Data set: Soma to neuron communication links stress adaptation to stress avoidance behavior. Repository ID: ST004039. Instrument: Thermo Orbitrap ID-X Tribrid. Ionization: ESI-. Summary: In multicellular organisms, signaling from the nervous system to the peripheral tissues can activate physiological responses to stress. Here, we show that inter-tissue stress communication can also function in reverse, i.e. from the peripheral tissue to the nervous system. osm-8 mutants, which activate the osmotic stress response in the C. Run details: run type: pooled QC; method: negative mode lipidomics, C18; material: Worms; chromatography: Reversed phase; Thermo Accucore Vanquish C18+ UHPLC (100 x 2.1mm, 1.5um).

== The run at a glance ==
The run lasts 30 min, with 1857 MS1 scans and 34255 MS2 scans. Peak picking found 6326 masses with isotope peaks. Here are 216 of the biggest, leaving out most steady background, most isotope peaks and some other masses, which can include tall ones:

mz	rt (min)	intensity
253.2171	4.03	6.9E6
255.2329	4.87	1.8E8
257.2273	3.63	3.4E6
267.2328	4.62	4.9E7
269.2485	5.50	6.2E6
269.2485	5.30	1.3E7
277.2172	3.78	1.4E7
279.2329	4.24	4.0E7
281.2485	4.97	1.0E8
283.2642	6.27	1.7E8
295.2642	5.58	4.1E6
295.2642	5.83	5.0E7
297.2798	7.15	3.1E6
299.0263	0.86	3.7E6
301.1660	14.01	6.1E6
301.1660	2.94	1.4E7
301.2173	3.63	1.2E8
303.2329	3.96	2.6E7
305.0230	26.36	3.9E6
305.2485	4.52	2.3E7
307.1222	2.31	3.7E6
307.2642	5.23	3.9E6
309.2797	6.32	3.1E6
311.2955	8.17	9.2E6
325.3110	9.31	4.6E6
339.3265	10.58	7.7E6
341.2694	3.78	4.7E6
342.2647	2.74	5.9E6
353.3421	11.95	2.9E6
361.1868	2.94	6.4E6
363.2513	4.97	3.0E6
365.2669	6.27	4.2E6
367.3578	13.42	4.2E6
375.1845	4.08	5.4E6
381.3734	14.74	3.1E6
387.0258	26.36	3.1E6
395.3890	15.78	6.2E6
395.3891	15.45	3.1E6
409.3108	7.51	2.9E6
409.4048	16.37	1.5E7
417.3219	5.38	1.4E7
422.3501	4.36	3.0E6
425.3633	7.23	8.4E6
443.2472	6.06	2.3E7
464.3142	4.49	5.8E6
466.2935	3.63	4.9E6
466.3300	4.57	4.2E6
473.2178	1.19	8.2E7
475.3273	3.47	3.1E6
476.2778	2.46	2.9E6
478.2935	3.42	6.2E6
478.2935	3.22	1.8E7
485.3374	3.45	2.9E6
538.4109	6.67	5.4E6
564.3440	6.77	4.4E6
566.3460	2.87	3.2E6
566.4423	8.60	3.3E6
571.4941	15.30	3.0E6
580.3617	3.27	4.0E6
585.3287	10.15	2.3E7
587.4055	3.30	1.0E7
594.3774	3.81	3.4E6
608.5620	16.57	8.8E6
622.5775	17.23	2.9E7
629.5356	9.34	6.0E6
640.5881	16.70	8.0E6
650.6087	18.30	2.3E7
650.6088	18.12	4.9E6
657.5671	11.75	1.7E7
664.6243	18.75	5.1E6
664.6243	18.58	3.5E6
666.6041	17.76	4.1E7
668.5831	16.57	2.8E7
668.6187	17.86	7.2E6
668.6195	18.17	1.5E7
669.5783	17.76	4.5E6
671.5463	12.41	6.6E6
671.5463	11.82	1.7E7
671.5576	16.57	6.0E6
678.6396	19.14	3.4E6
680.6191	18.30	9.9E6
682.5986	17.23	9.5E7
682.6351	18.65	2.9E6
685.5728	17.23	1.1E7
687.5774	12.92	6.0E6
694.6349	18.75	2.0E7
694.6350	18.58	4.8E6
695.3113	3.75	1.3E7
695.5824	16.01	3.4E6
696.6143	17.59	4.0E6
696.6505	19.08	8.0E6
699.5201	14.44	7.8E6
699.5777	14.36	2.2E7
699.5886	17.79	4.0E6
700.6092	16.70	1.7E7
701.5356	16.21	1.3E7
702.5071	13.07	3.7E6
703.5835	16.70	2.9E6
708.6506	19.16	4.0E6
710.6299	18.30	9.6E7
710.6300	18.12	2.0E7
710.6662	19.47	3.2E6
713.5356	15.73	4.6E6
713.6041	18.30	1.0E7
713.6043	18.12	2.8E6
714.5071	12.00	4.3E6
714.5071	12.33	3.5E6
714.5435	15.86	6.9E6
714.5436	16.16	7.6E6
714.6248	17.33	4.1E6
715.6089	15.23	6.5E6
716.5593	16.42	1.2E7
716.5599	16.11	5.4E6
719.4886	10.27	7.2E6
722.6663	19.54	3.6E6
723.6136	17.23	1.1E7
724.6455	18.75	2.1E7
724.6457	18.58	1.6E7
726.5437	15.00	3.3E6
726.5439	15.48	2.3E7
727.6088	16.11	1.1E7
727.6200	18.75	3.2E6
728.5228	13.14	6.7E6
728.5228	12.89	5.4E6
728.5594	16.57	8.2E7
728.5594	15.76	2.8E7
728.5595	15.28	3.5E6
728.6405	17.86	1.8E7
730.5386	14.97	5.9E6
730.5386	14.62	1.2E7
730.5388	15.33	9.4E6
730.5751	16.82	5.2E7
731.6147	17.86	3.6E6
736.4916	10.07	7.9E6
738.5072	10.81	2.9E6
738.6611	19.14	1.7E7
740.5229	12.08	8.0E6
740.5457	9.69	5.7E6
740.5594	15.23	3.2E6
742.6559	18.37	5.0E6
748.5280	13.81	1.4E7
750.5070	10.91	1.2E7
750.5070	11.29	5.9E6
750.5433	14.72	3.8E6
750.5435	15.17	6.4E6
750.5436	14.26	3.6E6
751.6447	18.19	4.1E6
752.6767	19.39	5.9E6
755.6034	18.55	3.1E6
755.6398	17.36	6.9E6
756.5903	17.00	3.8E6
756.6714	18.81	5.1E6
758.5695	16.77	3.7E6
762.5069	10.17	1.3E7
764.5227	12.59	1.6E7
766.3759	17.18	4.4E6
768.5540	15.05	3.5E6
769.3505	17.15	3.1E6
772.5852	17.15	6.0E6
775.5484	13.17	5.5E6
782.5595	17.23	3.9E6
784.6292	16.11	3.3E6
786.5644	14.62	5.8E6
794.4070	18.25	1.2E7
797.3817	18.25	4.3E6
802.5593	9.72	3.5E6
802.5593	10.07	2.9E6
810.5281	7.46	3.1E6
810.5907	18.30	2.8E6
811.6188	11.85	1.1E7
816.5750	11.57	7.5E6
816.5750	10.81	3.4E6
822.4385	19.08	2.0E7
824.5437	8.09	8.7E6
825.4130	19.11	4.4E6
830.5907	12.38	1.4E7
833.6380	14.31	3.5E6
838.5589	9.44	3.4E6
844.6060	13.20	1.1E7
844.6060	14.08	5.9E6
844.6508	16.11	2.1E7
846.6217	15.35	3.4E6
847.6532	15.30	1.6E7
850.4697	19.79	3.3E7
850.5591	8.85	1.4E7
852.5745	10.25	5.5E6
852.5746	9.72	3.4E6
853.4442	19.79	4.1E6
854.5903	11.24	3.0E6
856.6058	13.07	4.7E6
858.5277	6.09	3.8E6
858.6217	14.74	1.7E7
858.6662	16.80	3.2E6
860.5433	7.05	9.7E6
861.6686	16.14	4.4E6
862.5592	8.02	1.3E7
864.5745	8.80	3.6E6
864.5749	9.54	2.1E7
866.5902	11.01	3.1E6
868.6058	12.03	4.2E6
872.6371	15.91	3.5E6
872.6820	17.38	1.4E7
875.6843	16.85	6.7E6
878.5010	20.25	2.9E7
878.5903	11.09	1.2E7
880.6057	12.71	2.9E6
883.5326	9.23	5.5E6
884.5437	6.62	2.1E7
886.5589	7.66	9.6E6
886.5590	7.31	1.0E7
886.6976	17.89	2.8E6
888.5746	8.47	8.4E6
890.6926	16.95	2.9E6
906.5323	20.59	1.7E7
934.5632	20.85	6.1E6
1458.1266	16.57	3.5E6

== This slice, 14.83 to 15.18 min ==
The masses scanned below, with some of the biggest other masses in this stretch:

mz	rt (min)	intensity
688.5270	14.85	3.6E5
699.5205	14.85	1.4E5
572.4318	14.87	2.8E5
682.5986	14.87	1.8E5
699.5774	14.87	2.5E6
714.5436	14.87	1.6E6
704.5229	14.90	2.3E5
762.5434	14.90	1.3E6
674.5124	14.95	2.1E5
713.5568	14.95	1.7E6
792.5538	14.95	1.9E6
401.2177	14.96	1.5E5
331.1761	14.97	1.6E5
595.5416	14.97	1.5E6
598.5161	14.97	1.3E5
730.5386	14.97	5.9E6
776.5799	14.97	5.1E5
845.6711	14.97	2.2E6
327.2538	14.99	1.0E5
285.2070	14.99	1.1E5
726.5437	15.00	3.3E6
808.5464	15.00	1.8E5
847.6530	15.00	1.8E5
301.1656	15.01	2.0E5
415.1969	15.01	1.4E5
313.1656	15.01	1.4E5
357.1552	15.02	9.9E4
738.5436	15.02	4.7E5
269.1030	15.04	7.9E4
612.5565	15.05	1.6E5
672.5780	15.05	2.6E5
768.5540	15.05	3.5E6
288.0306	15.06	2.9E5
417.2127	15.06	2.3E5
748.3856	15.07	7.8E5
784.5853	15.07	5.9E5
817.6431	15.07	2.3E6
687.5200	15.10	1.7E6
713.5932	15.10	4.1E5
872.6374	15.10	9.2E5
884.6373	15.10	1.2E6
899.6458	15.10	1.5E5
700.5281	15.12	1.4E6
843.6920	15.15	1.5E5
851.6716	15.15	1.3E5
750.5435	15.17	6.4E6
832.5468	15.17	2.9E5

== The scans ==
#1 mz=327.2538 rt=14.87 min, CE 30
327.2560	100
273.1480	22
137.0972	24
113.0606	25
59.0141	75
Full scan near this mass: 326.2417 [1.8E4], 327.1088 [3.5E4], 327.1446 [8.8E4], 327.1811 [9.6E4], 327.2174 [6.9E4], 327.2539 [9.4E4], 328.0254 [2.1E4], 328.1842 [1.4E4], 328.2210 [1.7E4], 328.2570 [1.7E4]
The ion is C19H35O4-.
Assigned peaks: 59.0141: C2H3O2- | 113.0606: C6H9O2- | 137.0972: C9H13O- | 327.2560: C19H35O4- precursor

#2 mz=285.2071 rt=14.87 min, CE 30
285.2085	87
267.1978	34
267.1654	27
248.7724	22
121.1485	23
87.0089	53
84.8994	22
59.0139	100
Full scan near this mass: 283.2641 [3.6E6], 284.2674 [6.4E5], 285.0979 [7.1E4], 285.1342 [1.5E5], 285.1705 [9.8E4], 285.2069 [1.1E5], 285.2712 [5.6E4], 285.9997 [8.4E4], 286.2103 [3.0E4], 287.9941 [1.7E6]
The ion is C16H29O4-.
Assigned peaks: 59.0139: C2H3O2- | 87.0089: C3H3O3- | 285.2085: C16H29O4- precursor

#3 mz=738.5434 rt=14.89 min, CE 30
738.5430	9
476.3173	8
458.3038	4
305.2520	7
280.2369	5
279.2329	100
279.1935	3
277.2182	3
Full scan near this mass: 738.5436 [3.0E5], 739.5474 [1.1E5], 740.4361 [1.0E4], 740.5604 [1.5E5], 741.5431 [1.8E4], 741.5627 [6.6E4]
Best ion formula, uncertain: C42H77NO7P-.
Assigned peaks: 279.2329: C18H31O2- | 738.5430: C42H77NO7P- precursor

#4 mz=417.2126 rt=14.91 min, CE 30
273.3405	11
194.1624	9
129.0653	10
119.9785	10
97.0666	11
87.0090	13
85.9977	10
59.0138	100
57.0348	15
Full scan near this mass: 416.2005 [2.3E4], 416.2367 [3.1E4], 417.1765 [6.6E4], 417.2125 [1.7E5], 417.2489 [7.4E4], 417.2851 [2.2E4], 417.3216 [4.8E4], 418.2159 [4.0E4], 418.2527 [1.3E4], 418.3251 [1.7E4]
The ion is C20H33O9-.
Assigned peaks: 57.0348: C3H5O- | 59.0138: C2H3O2- | 87.0090: C3H3O3- | 97.0666: C6H9O-

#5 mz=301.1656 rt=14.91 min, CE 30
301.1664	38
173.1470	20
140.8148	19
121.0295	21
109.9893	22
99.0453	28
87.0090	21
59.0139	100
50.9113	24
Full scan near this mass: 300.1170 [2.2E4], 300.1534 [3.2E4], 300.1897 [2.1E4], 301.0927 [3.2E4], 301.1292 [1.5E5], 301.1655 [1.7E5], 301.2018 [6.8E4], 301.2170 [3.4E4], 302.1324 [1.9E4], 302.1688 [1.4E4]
The ion is C15H25O6-.
Assigned peaks: 59.0139: C2H3O2- | 87.0090: C3H3O3- | 99.0453: C5H7O2- | 121.0295: C7H5O2- | 301.1664: C15H25O6- precursor

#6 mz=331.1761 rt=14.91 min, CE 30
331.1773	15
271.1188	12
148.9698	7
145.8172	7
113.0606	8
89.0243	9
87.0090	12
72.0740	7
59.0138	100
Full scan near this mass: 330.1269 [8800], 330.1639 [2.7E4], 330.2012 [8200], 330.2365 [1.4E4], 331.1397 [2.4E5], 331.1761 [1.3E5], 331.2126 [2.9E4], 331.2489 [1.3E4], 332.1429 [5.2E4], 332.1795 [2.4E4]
The ion is C16H27O7-.
Assigned peaks: 59.0138: C2H3O2- | 87.0090: C3H3O3- | 89.0243: C3H5O3- | 113.0606: C6H9O2- | 271.1188: C13H19O6- | 331.1773: C16H27O7- precursor

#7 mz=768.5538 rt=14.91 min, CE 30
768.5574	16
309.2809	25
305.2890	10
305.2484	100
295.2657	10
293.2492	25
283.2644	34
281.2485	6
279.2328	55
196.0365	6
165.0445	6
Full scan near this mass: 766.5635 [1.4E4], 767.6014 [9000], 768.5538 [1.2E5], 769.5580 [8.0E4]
Fragments are those of a phosphatidylethanolamine. Mass fits PE 38:3, C43H80NO8P, as [M-H]-.
Assigned peaks: 279.2328: C18H31O2- | 281.2485: C18H33O2- | 283.2644: C18H35O2- | 293.2492: C19H33O2- | 305.2484: C20H33O2- | 309.2809: C20H37O2- | 768.5574: C43H79NO8P- precursor

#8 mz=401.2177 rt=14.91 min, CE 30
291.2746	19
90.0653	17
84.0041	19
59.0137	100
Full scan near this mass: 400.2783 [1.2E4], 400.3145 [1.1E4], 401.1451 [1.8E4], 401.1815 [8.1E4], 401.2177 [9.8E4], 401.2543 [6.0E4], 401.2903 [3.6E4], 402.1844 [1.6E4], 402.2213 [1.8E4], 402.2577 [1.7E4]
The ion is C20H33O8-.
Assigned peaks: 59.0137: C2H3O2-

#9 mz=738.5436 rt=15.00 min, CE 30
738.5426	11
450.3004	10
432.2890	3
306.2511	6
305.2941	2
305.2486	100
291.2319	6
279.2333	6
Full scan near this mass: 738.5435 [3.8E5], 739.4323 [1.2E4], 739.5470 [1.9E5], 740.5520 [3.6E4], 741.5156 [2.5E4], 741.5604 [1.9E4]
Likely formula C42H78NO7P ([M-H]-, ion C42H77NO7P-).
Assigned peaks: 279.2333: C18H31O2- | 305.2486: C20H33O2- | 738.5426: C42H77NO7P- precursor

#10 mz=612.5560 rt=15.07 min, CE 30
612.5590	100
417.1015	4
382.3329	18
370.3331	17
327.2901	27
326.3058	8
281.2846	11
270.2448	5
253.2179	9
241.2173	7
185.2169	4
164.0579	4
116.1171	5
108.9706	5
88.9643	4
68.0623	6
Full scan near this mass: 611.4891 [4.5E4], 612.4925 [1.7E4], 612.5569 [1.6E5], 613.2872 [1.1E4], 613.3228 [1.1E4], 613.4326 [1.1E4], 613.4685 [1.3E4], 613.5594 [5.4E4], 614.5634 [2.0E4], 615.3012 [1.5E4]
The ion is C37H74NO5-. Class: Sphingolipids.
Assigned peaks: 241.2173: C15H29O2- | 253.2179: C16H29O2- | 270.2448: C16H32NO2- | 281.2846: C19H37O- | 326.3058: C20H40NO2- | 327.2901: C20H39O3- | 370.3331: C22H44NO3- | 382.3329: C23H44NO3- | 612.5590: C37H74NO5- precursor

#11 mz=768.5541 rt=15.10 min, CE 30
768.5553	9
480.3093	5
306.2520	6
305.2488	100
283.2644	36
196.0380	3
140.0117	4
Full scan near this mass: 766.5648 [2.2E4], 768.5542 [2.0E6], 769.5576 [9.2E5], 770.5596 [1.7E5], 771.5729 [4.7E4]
phosphatidylethanolamine; PE 18:0_20:3; C43H80NO8P; [M-H]-.
Assigned peaks: 283.2644: C18H35O2- | 305.2488: C20H33O2- | 480.3093: C23H47NO7P- | 768.5553: C43H79NO8P- precursor

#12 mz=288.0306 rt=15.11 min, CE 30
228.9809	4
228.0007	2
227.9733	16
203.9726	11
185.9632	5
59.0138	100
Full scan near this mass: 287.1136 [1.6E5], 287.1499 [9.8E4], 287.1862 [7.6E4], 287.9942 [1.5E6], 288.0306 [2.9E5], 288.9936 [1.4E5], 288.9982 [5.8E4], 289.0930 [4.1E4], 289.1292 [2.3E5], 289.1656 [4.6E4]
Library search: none. Ranked ion formulas (unconfirmed): C11H12Cl2N3O2- 0.22. The spectrum may be mixed.

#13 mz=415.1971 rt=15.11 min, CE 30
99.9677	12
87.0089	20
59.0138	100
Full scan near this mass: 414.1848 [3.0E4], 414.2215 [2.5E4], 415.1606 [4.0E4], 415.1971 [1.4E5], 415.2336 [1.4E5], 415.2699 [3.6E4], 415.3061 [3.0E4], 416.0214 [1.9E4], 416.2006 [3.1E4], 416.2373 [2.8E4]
Best ion formula, uncertain: C20H31O9-. The spectrum may be mixed.
Assigned peaks: 59.0138: C2H3O2- | 87.0089: C3H3O3-

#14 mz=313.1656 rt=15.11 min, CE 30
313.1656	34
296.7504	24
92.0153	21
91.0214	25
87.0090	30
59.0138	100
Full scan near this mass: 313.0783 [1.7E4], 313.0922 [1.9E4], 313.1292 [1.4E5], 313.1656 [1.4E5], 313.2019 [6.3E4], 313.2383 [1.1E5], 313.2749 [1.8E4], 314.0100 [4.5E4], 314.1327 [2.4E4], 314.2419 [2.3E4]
Best ion formula, uncertain: C16H25O6-. The spectrum may be mixed.
Assigned peaks: 59.0138: C2H3O2- | 87.0090: C3H3O3- | 313.1656: C16H25O6- precursor

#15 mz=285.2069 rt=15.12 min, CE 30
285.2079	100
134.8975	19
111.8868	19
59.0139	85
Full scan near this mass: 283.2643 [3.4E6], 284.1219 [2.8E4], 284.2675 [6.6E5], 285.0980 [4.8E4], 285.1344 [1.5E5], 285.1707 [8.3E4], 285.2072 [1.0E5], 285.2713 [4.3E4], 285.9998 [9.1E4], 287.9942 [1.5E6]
Likely formula C16H30O4 ([M-H]-, ion C16H29O4-). The spectrum may be mixed.
Assigned peaks: 59.0139: C2H3O2- | 285.2079: C16H29O4- precursor

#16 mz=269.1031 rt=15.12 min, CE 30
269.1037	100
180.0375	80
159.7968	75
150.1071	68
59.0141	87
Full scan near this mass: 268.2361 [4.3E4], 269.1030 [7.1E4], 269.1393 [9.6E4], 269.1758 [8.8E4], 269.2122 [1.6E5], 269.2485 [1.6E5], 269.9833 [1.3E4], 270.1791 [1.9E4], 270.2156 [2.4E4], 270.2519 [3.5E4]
Best ion formula, uncertain: C13H17O6-. A better scan would help confirm this. The spectrum may be mixed.

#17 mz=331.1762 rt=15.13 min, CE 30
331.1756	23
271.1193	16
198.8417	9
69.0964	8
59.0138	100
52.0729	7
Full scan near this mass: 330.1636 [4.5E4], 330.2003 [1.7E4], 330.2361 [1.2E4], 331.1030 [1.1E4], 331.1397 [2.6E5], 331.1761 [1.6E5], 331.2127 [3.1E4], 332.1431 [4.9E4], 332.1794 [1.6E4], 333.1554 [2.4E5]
The ion is C16H27O7-. A better scan would help confirm this. The spectrum may be mixed.
Assigned peaks: 59.0138: C2H3O2- | 271.1193: C13H19O6- | 331.1756: C16H27O7- precursor

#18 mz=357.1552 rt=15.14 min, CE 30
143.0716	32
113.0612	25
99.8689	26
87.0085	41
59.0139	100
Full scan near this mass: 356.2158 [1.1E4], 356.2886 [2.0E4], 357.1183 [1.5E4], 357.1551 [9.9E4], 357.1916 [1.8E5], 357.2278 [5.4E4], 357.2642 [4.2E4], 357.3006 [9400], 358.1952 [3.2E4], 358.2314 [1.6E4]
Best ion formula, uncertain: C17H25O8-. The spectrum may be mixed.
Assigned peaks: 59.0139: C2H3O2- | 87.0085: C3H3O3- | 113.0612: C6H9O2- | 143.0716: C7H11O3-

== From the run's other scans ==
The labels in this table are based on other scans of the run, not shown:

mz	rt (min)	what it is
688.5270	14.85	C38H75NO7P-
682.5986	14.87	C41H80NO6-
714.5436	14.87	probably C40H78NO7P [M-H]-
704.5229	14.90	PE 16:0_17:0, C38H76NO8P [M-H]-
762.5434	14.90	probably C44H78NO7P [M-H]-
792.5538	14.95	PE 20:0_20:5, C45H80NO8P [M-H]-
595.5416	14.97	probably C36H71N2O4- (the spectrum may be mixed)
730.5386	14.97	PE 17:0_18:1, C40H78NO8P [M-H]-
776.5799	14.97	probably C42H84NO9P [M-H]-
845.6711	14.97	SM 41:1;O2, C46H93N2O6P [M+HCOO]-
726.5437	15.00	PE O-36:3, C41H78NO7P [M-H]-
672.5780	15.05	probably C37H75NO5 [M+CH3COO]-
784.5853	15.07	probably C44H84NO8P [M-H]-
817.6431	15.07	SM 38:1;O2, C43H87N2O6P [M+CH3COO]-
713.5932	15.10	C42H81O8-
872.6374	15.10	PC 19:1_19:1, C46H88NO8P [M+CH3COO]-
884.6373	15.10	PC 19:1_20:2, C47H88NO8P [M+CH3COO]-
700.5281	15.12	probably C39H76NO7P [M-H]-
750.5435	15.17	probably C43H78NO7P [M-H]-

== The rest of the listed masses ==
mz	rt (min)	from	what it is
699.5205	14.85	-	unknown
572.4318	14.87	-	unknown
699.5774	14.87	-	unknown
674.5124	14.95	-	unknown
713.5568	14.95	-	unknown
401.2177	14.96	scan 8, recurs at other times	C20H33O8- (perhaps background, or a peak's tail)
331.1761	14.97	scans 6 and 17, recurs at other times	C16H27O7- (perhaps background, or a peak's tail)
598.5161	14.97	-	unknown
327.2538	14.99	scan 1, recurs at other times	C19H35O4- (perhaps background, or a peak's tail)
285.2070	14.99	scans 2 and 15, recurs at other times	probably C16H30O4 [M-H]- (the spectrum may be mixed) (perhaps background, or a peak's tail)
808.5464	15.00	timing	probably [M-H+CH3COONa]- of the molecule that gives 726.5437 (PE O-36:3)
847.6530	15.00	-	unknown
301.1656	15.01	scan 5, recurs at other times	C15H25O6- (perhaps background, or a peak's tail)
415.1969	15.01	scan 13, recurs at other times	tentatively C20H31O9- (the spectrum may be mixed) (perhaps background, or a peak's tail)
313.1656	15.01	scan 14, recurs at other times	tentatively C16H25O6- (the spectrum may be mixed) (perhaps background, or a peak's tail)
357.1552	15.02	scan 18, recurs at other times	tentatively C17H25O8- (the spectrum may be mixed) (perhaps background, or a peak's tail)
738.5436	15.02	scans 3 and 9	probably C42H78NO7P [M-H]-
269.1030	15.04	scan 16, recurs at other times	tentatively C13H17O6- (the spectrum may be mixed) (perhaps background, or a peak's tail)
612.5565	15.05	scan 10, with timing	probably [M-H]- of the molecule that gives 672.5780 (C37H75NO5)
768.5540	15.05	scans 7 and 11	PE 38:3, C43H80NO8P [M-H]-
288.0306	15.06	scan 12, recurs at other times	unknown (perhaps background, or a peak's tail)
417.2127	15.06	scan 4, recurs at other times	C20H33O9- (perhaps background, or a peak's tail)
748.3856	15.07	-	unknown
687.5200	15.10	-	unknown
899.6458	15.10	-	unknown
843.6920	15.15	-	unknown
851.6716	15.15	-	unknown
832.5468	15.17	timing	probably [M-H+CH3COONa]- of the molecule that gives 750.5435 (C43H78NO7P)

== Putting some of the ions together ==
- At 15.00 min, 2 masses probably come from one molecule, PE O-36:3 (C41H78NO7P): 726.5437 [M-H]- and 808.5464 [M-H+CH3COONa]-.
- At 15.05 min, 2 masses probably come from one molecule, C37H75NO5: 672.5780 [M+CH3COO]- and 612.5565 [M-H]-.
- At 15.17 min, 2 masses probably come from one molecule, C43H78NO7P: 750.5435 [M-H]- and 832.5468 [M-H+CH3COONa]-.